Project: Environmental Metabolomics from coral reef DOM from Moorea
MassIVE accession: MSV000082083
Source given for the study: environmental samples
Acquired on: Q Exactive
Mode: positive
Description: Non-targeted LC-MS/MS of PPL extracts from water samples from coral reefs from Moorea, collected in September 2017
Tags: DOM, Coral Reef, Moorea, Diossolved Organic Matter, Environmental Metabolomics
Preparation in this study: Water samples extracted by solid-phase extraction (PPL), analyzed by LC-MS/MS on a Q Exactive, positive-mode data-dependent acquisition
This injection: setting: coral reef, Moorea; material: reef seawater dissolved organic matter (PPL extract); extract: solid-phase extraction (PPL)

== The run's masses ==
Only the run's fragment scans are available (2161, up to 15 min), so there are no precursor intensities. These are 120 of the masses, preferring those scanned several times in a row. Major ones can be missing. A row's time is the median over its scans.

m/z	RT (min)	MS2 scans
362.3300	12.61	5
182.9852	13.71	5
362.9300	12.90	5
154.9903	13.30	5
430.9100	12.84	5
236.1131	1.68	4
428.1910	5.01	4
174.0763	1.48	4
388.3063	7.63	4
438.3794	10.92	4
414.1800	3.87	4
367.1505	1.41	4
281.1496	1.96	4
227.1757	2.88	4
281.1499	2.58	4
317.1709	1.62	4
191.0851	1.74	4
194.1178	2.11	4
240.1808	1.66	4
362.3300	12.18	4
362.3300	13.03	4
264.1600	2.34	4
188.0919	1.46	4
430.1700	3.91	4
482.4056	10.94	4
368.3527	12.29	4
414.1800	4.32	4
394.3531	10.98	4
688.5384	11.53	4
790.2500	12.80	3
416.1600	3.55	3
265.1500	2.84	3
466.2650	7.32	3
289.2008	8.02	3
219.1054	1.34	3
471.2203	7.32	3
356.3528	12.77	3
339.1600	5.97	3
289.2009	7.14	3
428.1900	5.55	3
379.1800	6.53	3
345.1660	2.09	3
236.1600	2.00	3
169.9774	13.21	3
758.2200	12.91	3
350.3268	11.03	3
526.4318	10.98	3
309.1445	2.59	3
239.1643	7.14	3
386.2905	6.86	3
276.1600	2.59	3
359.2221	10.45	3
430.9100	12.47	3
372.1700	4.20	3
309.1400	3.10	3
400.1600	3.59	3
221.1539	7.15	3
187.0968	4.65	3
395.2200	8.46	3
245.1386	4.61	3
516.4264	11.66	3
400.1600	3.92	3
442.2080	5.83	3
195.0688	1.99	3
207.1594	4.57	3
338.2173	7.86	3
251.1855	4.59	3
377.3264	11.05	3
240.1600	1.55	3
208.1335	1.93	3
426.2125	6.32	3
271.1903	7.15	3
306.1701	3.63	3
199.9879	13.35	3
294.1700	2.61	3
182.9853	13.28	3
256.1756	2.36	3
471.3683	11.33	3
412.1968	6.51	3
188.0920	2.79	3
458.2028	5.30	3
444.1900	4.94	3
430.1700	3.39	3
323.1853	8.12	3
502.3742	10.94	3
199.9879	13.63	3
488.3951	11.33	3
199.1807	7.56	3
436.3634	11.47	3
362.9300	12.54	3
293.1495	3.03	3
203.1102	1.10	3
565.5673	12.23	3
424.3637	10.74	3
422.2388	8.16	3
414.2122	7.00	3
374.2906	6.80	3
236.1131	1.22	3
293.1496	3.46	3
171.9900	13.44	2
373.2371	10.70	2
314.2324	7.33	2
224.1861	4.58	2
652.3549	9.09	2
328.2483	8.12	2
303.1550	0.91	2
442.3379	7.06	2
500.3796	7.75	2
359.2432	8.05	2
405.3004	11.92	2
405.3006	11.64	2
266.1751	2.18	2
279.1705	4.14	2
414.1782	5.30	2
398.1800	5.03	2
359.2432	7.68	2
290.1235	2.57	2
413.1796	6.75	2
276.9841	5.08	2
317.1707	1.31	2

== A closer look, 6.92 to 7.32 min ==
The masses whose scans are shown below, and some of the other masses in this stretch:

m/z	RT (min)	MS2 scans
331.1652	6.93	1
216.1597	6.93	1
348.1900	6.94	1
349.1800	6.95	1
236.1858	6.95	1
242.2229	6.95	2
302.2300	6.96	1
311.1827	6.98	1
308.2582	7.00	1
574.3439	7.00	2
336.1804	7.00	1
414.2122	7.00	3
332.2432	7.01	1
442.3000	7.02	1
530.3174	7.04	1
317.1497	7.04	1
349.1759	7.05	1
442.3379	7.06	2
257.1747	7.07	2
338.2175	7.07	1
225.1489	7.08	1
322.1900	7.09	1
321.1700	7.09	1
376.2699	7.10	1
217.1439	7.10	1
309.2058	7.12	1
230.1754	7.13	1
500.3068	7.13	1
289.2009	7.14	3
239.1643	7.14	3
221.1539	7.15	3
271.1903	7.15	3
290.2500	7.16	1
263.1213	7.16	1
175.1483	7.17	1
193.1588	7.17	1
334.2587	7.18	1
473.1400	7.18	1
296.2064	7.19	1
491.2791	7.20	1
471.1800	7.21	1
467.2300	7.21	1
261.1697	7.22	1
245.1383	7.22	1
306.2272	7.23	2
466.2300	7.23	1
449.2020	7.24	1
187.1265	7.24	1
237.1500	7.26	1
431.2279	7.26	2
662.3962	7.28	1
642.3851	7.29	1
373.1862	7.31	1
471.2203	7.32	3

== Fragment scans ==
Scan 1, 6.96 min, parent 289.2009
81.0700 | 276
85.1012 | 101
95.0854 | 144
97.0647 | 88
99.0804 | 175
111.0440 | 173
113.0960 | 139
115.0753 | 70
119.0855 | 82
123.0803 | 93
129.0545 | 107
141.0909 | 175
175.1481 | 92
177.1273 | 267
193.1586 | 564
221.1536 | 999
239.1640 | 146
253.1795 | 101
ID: C15H29O5+; most likely C15H28O5 as [M+H]+. No structure assigned. Estimated probability 1.00.
Peak assignments:
  81.0700: C6H9+
  85.1012: C6H13+
  95.0854: C7H11+
  97.0647: C6H9O+
  99.0804: C6H11O+
  111.0440: C6H7O2+
  113.0960: C7H13O+
  115.0753: C6H11O2+
  119.0855: C9H11+
  123.0803: C8H11O+
  129.0545: C6H9O3+
  141.0909: C8H13O2+
  175.1481: C13H19+
  177.1273: C12H17O+
  193.1586: C13H21O+
  221.1536: C14H21O2+
  239.1640: C14H23O3+
  253.1795: C15H25O3+ loss of 2 H2O

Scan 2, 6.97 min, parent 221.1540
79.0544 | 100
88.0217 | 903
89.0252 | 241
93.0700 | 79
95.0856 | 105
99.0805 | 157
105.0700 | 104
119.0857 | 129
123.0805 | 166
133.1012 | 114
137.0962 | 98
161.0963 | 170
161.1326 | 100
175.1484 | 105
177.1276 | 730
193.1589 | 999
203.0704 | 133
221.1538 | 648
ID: The ion is C14H21O2+. Estimated probability 1.00.
Peak assignments:
  79.0544: C6H7+
  93.0700: C7H9+
  95.0856: C7H11+
  99.0805: C6H11O+
  105.0700: C8H9+
  119.0857: C9H11+
  123.0805: C8H11O+ loss of C6H10O
  133.1012: C10H13+ loss of C4H8O2
  137.0962: C9H13O+ loss of C5H8O
  161.0963: C11H13O+ loss of C3H8O
  161.1326: C12H17+ loss of C2H4O2
  175.1484: C13H19+ loss of CH2O2
  177.1276: C12H17O+ loss of C2H4O
  193.1589: C13H21O+ loss of CO
  221.1538: C14H21O2+ precursor

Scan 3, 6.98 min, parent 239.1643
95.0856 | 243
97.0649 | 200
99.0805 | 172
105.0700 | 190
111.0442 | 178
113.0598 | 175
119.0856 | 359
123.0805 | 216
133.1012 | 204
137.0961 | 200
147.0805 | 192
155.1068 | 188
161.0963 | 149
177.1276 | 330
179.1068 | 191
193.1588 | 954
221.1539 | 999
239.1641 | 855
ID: The ion is C14H23O3+. Estimated probability 1.00.
Peak assignments:
  95.0856: C7H11+
  97.0649: C6H9O+
  99.0805: C6H11O+
  105.0700: C8H9+
  111.0442: C6H7O2+
  113.0598: C6H9O2+
  119.0856: C9H11+
  123.0805: C8H11O+
  133.1012: C10H13+
  137.0961: C9H13O+
  155.1068: C9H15O2+ loss of C5H8O
  161.0963: C11H13O+
  177.1276: C12H17O+ loss of C2H6O2
  179.1068: C11H15O2+ loss of C3H8O
  193.1588: C13H21O+ loss of CH2O2
  221.1539: C14H21O2+ loss of H2O
  239.1641: C14H23O3+ precursor

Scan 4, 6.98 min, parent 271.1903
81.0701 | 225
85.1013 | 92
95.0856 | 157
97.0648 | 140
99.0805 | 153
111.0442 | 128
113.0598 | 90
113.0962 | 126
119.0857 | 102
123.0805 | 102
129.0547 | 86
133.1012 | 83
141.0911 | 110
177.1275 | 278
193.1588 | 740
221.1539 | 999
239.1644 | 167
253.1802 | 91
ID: Elutes with scan 1, and the two masses fit one molecule, C15H28O5, as [M+H]+ there and [M+H-H2O]+ here. That would make the ion C15H27O4+.
Peak assignments:
  81.0701: C6H9+
  85.1013: C6H13+
  95.0856: C7H11+
  97.0648: C6H9O+
  99.0805: C6H11O+
  111.0442: C6H7O2+
  113.0598: C6H9O2+
  113.0962: C7H13O+
  119.0857: C9H11+
  123.0805: C8H11O+
  129.0547: C6H9O3+
  133.1012: C10H13+
  141.0911: C8H13O2+
  177.1275: C12H17O+
  193.1588: C13H21O+ loss of C2H6O3
  221.1539: C14H21O2+
  239.1644: C14H23O3+ loss of CH4O
  253.1802: C15H25O3+ loss of H2O

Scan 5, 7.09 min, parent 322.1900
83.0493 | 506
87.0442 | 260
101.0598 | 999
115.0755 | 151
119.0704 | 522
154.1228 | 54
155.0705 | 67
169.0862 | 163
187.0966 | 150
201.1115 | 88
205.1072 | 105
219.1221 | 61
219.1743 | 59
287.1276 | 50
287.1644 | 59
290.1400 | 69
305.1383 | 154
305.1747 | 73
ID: By mass alone: 154.1228 C9H16NO+, 119.0704 C5H11O3+, 115.0755 C6H11O2+, 101.0598 C5H9O2+, 87.0442 C4H7O2+, 83.0493 C5H7O+.

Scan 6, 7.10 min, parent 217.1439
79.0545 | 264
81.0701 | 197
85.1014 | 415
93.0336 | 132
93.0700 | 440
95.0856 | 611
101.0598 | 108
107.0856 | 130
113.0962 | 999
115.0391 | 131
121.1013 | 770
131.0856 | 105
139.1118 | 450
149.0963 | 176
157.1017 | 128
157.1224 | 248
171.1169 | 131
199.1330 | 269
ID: C11H21O4+; most likely C11H20O4 as [M+H]+. No structure assigned. Estimated probability 0.96.
Peak assignments:
  79.0545: C6H7+
  81.0701: C6H9+
  85.1014: C6H13+
  93.0336: C6H5O+
  93.0700: C7H9+
  95.0856: C7H11+
  101.0598: C5H9O2+
  107.0856: C8H11+
  113.0962: C7H13O+
  115.0391: C5H7O3+
  121.1013: C9H13+
  131.0856: C10H11+
  139.1118: C9H15O+ loss of C2H6O3
  149.0963: C10H13O+
  157.1224: C9H17O2+ loss of C2H4O2
  199.1330: C11H19O3+ loss of H2O

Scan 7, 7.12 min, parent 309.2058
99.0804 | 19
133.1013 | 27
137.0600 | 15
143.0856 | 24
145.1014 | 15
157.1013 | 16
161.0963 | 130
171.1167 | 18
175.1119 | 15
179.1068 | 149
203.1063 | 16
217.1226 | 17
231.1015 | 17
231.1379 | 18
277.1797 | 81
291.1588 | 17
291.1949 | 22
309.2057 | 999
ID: Tentative composition C18H29O4+. Estimated probability 0.75.
Peak assignments:
  99.0804: C6H11O+
  133.1013: C10H13+
  137.0600: C8H9O2+
  143.0856: C11H11+
  145.1014: C11H13+
  157.1013: C12H13+
  161.0963: C11H13O+
  175.1119: C12H15O+
  179.1068: C11H15O2+
  231.1379: C15H19O2+
  277.1797: C17H25O3+ loss of CH4O
  291.1949: C18H27O3+ loss of H2O
  309.2057: C18H29O4+ precursor

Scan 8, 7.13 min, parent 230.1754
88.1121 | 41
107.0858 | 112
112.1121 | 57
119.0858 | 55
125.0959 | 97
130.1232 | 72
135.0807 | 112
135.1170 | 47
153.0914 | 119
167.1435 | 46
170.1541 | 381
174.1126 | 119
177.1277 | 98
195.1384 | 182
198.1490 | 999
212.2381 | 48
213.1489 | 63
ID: The ion is C12H24NO3+. Estimated probability 1.00.
Peak assignments:
  88.1121: C5H14N+
  107.0858: C8H11+
  112.1121: C7H14N+
  119.0858: C9H11+
  125.0959: C8H13O+
  130.1232: C7H16NO+
  135.0807: C9H11O+
  135.1170: C10H15+
  153.0914: C9H13O2+
  167.1435: C11H19O+ loss of CH5NO2
  170.1541: C10H20NO+ loss of C2H4O2
  174.1126: C8H16NO3+ loss of C4H8
  177.1277: C12H17O+ loss of 2 H2O + NH3
  195.1384: C12H19O2+ loss of H2O + NH3
  198.1490: C11H20NO2+ loss of CH4O
  213.1489: C12H21O3+ loss of NH3

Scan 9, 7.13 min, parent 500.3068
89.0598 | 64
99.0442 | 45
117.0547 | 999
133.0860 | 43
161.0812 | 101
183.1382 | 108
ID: C22H46NO11+; most likely C22H42O11 as [M+NH4]+. No structure assigned. Estimated probability 0.92.
Peak assignments:
  89.0598: C4H9O2+
  99.0442: C5H7O2+
  117.0547: C5H9O3+
  133.0860: C6H13O3+
  161.0812: C7H13O4+
  183.1382: C11H19O2+

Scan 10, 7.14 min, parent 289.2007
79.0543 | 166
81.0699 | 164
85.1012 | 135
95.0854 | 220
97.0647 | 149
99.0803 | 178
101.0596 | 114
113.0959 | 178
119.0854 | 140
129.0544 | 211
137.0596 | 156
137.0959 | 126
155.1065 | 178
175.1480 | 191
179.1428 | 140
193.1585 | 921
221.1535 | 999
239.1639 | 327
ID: C15H29O5+; most likely C15H28O5 as [M+H]+. No structure assigned. Estimated probability 1.00.
Peak assignments:
  79.0543: C6H7+
  81.0699: C6H9+
  85.1012: C6H13+
  95.0854: C7H11+
  97.0647: C6H9O+
  99.0803: C6H11O+
  101.0596: C5H9O2+
  113.0959: C7H13O+
  119.0854: C9H11+
  129.0544: C6H9O3+
  137.0596: C8H9O2+
  137.0959: C9H13O+
  155.1065: C9H15O2+
  175.1480: C13H19+
  179.1428: C12H19O+
  193.1585: C13H21O+
  221.1535: C14H21O2+
  239.1639: C14H23O3+

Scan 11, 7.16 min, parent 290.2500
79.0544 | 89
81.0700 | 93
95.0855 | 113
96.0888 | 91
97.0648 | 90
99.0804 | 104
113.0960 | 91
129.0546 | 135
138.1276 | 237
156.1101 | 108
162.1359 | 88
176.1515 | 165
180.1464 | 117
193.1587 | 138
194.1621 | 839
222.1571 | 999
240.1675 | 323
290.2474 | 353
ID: By mass alone: 81.0700 C6H9+, 79.0544 C6H7+.

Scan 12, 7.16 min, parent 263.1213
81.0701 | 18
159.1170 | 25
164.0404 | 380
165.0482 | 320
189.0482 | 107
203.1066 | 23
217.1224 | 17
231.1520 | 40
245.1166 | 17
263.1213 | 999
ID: Formula candidates: C14H19N2OS+ 0.82. Assuming C14H19N2OS+: peaks explained: 189.0482 C10H9N2S+, 165.0482 C8H9N2S+, 159.1170 C12H15+, 81.0701 C6H9+.

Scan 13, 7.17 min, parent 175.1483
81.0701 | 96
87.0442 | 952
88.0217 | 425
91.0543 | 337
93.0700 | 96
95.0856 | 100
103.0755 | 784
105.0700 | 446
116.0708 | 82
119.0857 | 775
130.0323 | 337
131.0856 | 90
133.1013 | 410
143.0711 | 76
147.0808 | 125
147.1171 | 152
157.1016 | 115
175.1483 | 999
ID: The ion is C13H19+.

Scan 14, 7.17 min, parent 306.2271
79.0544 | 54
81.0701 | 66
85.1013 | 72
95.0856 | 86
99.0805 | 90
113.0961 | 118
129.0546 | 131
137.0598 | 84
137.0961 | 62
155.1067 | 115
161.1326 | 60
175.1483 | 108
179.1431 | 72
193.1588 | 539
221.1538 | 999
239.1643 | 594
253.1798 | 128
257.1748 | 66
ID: C15H32NO5+; most likely C15H28O5 as [M+NH4]+. No structure assigned. Estimated probability 0.96.
Peak assignments:
  79.0544: C6H7+
  81.0701: C6H9+
  85.1013: C6H13+
  95.0856: C7H11+
  99.0805: C6H11O+
  113.0961: C7H13O+
  129.0546: C6H9O3+
  137.0598: C8H9O2+
  137.0961: C9H13O+
  155.1067: C9H15O2+
  161.1326: C12H17+
  175.1483: C13H19+
  179.1431: C12H19O+
  193.1588: C13H21O+
  221.1538: C14H21O2+
  239.1643: C14H23O3+
  253.1798: C15H25O3+ loss of 2 H2O + NH3
  257.1748: C14H25O4+

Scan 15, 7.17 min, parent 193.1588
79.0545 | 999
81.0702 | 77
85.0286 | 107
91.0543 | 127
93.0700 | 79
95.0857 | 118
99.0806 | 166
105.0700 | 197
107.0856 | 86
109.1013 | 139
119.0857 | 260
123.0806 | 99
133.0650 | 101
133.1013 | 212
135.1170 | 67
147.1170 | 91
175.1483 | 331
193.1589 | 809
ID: The ion is C13H21O+. Estimated probability 1.00.
Peak assignments:
  79.0545: C6H7+
  81.0702: C6H9+
  91.0543: C7H7+
  93.0700: C7H9+
  95.0857: C7H11+ loss of C6H10O
  99.0806: C6H11O+ loss of C7H10
  105.0700: C8H9+ loss of C5H12O
  107.0856: C8H11+ loss of C5H10O
  109.1013: C8H13+ loss of C5H8O
  119.0857: C9H11+ loss of C4H10O
  123.0806: C8H11O+ loss of C5H10
  133.1013: C10H13+ loss of C3H8O
  135.1170: C10H15+ loss of C3H6O
  147.1170: C11H15+ loss of C2H6O
  175.1483: C13H19+ loss of H2O
  193.1589: C13H21O+ precursor

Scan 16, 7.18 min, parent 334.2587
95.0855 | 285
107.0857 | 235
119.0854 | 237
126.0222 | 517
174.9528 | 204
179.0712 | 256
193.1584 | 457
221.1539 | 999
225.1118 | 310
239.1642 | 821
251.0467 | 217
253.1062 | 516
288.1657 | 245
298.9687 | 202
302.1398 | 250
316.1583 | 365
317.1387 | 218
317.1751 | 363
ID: The ion is C17H36NO5+. This scan alone may not settle the call.

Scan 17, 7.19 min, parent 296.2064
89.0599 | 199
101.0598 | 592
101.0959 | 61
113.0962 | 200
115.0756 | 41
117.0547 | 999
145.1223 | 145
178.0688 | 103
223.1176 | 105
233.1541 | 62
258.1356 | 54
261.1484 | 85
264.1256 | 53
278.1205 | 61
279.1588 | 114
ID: C13H30NO6+; most likely C13H26O6 as [M+NH4]+. No structure assigned. Estimated probability 0.90.
Candidates for C13H26O6 [M+NH4]+, with the chance of each:
  methyl 2-[2-[2-(2-butoxyethoxy)ethoxy]ethoxy]acetate, CCCCOCCOCCOCCOCC(=O)OC (0.44)
  3-[2-[2-(2-butoxyethoxy)ethoxy]ethoxy]propanoic acid, CCCCOCCOCCOCCOCCC(=O)O (0.03)
  none of these (0.53)
Peak assignments:
  89.0599: C4H9O2+
  101.0598: C5H9O2+
  101.0959: C6H13O+
  113.0962: C7H13O+
  115.0756: C6H11O2+
  117.0547: C5H9O3+
  145.1223: C8H17O2+
  223.1176: C9H19O6+ loss of C4H11N

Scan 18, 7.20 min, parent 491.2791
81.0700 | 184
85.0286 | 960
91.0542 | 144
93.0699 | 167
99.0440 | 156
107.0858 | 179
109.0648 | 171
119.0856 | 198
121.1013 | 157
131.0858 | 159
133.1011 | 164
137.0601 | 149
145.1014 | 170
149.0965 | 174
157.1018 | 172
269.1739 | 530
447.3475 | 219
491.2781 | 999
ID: By mass alone: 157.1018 C12H13+, 149.0965 C10H13O+, 145.1014 C11H13+, 137.0601 C8H9O2+, 133.1011 C10H13+, 131.0858 C10H11+, 121.1013 C9H13+, 119.0856 C9H11+, 109.0648 C7H9O+, 107.0858 C8H11+, 99.0440 C5H7O2+, 93.0699 C7H9+, 91.0542 C7H7+, 85.0286 C4H5O2+, 81.0700 C6H9+. Possible markers: 91.0542 (benzyl or tropylium).

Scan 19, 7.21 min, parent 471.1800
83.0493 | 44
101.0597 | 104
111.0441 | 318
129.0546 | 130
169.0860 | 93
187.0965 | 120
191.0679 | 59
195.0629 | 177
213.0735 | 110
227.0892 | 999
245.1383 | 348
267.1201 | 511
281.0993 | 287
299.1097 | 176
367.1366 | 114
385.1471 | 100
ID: By mass alone: 129.0546 C6H9O3+, 111.0441 C6H7O2+, 101.0597 C5H9O2+.

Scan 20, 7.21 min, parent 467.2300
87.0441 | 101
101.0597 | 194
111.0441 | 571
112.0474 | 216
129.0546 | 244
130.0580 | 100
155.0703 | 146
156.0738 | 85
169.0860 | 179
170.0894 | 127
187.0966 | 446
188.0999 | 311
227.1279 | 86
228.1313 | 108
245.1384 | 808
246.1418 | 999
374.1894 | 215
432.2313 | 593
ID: By mass alone: 155.0703 C8H11O3+, 129.0546 C6H9O3+, 111.0441 C6H7O2+, 101.0597 C5H9O2+, 87.0441 C4H7O2+.

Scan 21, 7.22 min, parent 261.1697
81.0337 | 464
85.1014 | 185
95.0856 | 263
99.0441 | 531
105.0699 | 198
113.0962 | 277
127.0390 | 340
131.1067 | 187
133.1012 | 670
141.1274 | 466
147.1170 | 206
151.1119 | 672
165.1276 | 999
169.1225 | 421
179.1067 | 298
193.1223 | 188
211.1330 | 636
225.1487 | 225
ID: C13H25O5+; most likely C13H24O5 as [M+H]+. No structure assigned. Estimated probability 0.98.
Peak assignments:
  81.0337: C5H5O+
  85.1014: C6H13+
  95.0856: C7H11+
  99.0441: C5H7O2+
  105.0699: C8H9+
  113.0962: C7H13O+
  127.0390: C6H7O3+
  131.1067: C7H15O2+
  133.1012: C10H13+
  141.1274: C9H17O+
  147.1170: C11H15+
  151.1119: C10H15O+
  165.1276: C11H17O+
  169.1225: C10H17O2+ loss of C3H8O3
  179.1067: C11H15O2+
  193.1223: C12H17O2+
  211.1330: C12H19O3+
  225.1487: C13H21O3+ loss of 2 H2O

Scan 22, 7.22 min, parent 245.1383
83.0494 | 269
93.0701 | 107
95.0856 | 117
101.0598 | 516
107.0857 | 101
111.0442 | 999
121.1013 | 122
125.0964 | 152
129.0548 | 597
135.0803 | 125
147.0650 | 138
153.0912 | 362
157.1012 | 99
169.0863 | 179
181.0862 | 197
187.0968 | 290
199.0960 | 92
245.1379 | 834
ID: The ion is C12H21O5+. Estimated probability 0.92.
Peak assignments:
  83.0494: C5H7O+
  93.0701: C7H9+
  95.0856: C7H11+
  101.0598: C5H9O2+
  107.0857: C8H11+
  111.0442: C6H7O2+
  121.1013: C9H13+
  125.0964: C8H13O+
  129.0548: C6H9O3+
  135.0803: C9H11O+
  147.0650: C6H11O4+ loss of C6H10O
  153.0912: C9H13O2+ loss of C3H8O3
  169.0863: C9H13O3+ loss of C3H8O2
  181.0862: C10H13O3+
  187.0968: C9H15O4+ loss of C3H6O
  199.0960: C10H15O4+ loss of C2H6O
  245.1379: C12H21O5+ precursor

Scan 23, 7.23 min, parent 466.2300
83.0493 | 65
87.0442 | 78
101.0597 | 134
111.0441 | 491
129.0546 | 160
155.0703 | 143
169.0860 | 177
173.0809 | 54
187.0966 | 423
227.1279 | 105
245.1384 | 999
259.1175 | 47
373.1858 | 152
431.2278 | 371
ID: Tentative composition C20H36NO11+. Estimated probability 0.68.
Candidates for C20H32O11 [M+NH4]+, with the chance of each:
  CC(O)CC(=O)OC(C)CC(=O)OC(C)CC(=O)OC(C)CC(=O)OC(C)CC(=O)O (0.36)
  none of these (0.64)
Peak assignments:
  83.0493: C5H7O+
  87.0442: C4H7O2+
  101.0597: C5H9O2+
  111.0441: C6H7O2+
  129.0546: C6H9O3+
  155.0703: C8H11O3+
  169.0860: C9H13O3+
  173.0809: C8H13O4+
  187.0966: C9H15O4+
  227.1279: C12H19O4+
  245.1384: C12H21O5+
  259.1175: C12H19O6+
  373.1858: C18H29O8+ loss of C2H7NO3

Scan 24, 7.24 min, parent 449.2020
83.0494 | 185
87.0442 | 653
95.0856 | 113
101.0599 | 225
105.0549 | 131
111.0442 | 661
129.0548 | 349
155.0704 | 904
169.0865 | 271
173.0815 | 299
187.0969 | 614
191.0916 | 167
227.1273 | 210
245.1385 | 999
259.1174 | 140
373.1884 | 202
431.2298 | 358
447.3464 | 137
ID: C20H33O11+; most likely C20H32O11 as [M+H]+. No structure assigned. Estimated probability 0.96.
Candidates for C20H32O11 [M+H]+, with the chance of each:
  CC(O)CC(=O)OC(C)CC(=O)OC(C)CC(=O)OC(C)CC(=O)OC(C)CC(=O)O (0.27)
  none of these (0.73)
Peak assignments:
  83.0494: C5H7O+
  87.0442: C4H7O2+
  95.0856: C7H11+
  101.0599: C5H9O2+
  105.0549: C4H9O3+
  111.0442: C6H7O2+
  129.0548: C6H9O3+
  155.0704: C8H11O3+
  169.0865: C9H13O3+
  173.0815: C8H13O4+
  187.0969: C9H15O4+
  191.0916: C8H15O5+
  227.1273: C12H19O4+
  245.1385: C12H21O5+
  259.1174: C12H19O6+

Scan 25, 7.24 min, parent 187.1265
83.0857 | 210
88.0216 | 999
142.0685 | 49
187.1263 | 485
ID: [M+H]+ of C9H18N2S, probably 3-cyclohexyl-1,1-dimethylthiourea, CN(C)C(=S)NC1CCCCC1. Estimated probability 0.76.
Candidates for C9H18N2S [M+H]+, with the chance of each:
  3-cyclohexyl-1,1-dimethylthiourea, CN(C)C(=S)NC1CCCCC1 (0.76)
  none of these (0.24)
Peak assignments:
  83.0857: C6H11+ (*C1CCCCC1)
  88.0216: C3H6NS+ loss of C6H13N
  142.0685: C7H12NS+ loss of C2H7N
  187.1263: C9H19N2S+ precursor

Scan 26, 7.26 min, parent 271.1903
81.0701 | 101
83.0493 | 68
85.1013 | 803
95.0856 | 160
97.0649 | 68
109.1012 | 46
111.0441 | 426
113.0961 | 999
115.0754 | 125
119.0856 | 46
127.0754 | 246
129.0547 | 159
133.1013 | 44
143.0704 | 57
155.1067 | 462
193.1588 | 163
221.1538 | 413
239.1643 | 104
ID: This mass peaks at the same time as that of scan 1, and together they fit one molecule, C15H28O5, as [M+H]+ there and [M+H-H2O]+ here. So this ion is probably C15H27O4+.
Peak assignments:
  81.0701: C6H9+
  83.0493: C5H7O+
  85.1013: C6H13+
  95.0856: C7H11+
  97.0649: C6H9O+
  109.1012: C8H13+
  111.0441: C6H7O2+
  113.0961: C7H13O+
  115.0754: C6H11O2+
  119.0856: C9H11+
  127.0754: C7H11O2+
  129.0547: C6H9O3+
  133.1013: C10H13+
  143.0704: C7H11O3+
  155.1067: C9H15O2+
  193.1588: C13H21O+ loss of C2H6O3
  221.1538: C14H21O2+
  239.1643: C14H23O3+ loss of CH4O

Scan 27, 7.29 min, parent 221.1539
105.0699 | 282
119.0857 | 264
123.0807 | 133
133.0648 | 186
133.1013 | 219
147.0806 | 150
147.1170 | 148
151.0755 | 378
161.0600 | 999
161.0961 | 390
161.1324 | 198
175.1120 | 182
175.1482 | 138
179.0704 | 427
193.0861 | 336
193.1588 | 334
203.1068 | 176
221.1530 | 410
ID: The ion is C14H21O2+. Estimated probability 1.00.
Peak assignments:
  105.0699: C8H9+
  119.0857: C9H11+
  123.0807: C8H11O+ loss of C6H10O
  133.0648: C9H9O+ loss of C5H12O
  133.1013: C10H13+ loss of C4H8O2
  147.0806: C10H11O+ loss of C4H10O
  147.1170: C11H15+ loss of C3H6O2
  151.0755: C9H11O2+ loss of C5H10
  161.0961: C11H13O+ loss of C3H8O
  161.1324: C12H17+ loss of C2H4O2
  175.1120: C12H15O+ loss of C2H6O
  175.1482: C13H19+ loss of CH2O2
  193.1588: C13H21O+ loss of CO
  221.1530: C14H21O2+ precursor

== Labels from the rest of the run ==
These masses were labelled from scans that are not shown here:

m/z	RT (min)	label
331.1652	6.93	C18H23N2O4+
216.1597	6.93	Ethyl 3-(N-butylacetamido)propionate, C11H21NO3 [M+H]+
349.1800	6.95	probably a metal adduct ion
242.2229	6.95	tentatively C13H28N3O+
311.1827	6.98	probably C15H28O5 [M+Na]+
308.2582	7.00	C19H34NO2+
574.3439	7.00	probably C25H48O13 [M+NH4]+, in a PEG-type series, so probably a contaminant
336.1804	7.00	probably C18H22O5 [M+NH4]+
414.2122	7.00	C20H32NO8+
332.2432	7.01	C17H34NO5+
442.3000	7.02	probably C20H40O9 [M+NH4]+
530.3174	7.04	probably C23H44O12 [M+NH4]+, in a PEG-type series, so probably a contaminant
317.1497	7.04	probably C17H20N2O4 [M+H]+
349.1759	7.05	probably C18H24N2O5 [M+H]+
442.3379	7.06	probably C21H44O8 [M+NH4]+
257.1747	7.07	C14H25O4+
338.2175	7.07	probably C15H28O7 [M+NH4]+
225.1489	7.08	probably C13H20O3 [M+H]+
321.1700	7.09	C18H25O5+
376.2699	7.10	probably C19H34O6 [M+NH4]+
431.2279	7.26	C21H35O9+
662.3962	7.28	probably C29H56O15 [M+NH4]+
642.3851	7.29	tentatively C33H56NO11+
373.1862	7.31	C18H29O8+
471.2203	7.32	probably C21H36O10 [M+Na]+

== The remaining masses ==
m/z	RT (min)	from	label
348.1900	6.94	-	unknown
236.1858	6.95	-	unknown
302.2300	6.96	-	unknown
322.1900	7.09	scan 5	unknown
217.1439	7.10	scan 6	probably C11H20O4 [M+H]+
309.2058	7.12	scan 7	tentatively C18H29O4+
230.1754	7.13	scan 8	C12H24NO3+
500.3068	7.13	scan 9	probably C22H42O11 [M+NH4]+
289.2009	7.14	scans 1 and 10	probably C15H28O5 [M+H]+
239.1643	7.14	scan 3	C14H23O3+
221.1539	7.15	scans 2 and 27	C14H21O2+
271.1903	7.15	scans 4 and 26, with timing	probably [M+H-H2O]+ of the molecule that gives 289.2009 (C15H28O5)
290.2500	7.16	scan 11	unknown
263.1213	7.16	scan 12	unknown
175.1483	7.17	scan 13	probably C13H19+
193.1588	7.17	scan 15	C13H21O+
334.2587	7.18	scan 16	probably C17H36NO5+
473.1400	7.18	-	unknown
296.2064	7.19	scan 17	probably C13H26O6 [M+NH4]+
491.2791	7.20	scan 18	unknown
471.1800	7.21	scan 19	unknown
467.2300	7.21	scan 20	unknown
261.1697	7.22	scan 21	probably C13H24O5 [M+H]+
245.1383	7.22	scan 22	C12H21O5+
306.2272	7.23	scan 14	probably C15H28O5 [M+NH4]+
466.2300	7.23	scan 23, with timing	probably [M+NH4]+ of the molecule that gives 449.2020 (C20H32O11)
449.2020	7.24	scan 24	probably C20H32O11 [M+H]+
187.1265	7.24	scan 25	likely 3-cyclohexyl-1,1-dimethylthiourea, C9H18N2S [M+H]+
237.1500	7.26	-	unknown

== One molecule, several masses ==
- At 7.14 min, 2 masses probably come from one molecule, C15H28O5: 289.2009 [M+H]+ and 271.1903 [M+H-H2O]+.
- At 7.24 min, 2 masses probably come from one molecule, C20H32O11: 449.2020 [M+H]+ and 466.2300 [M+NH4]+.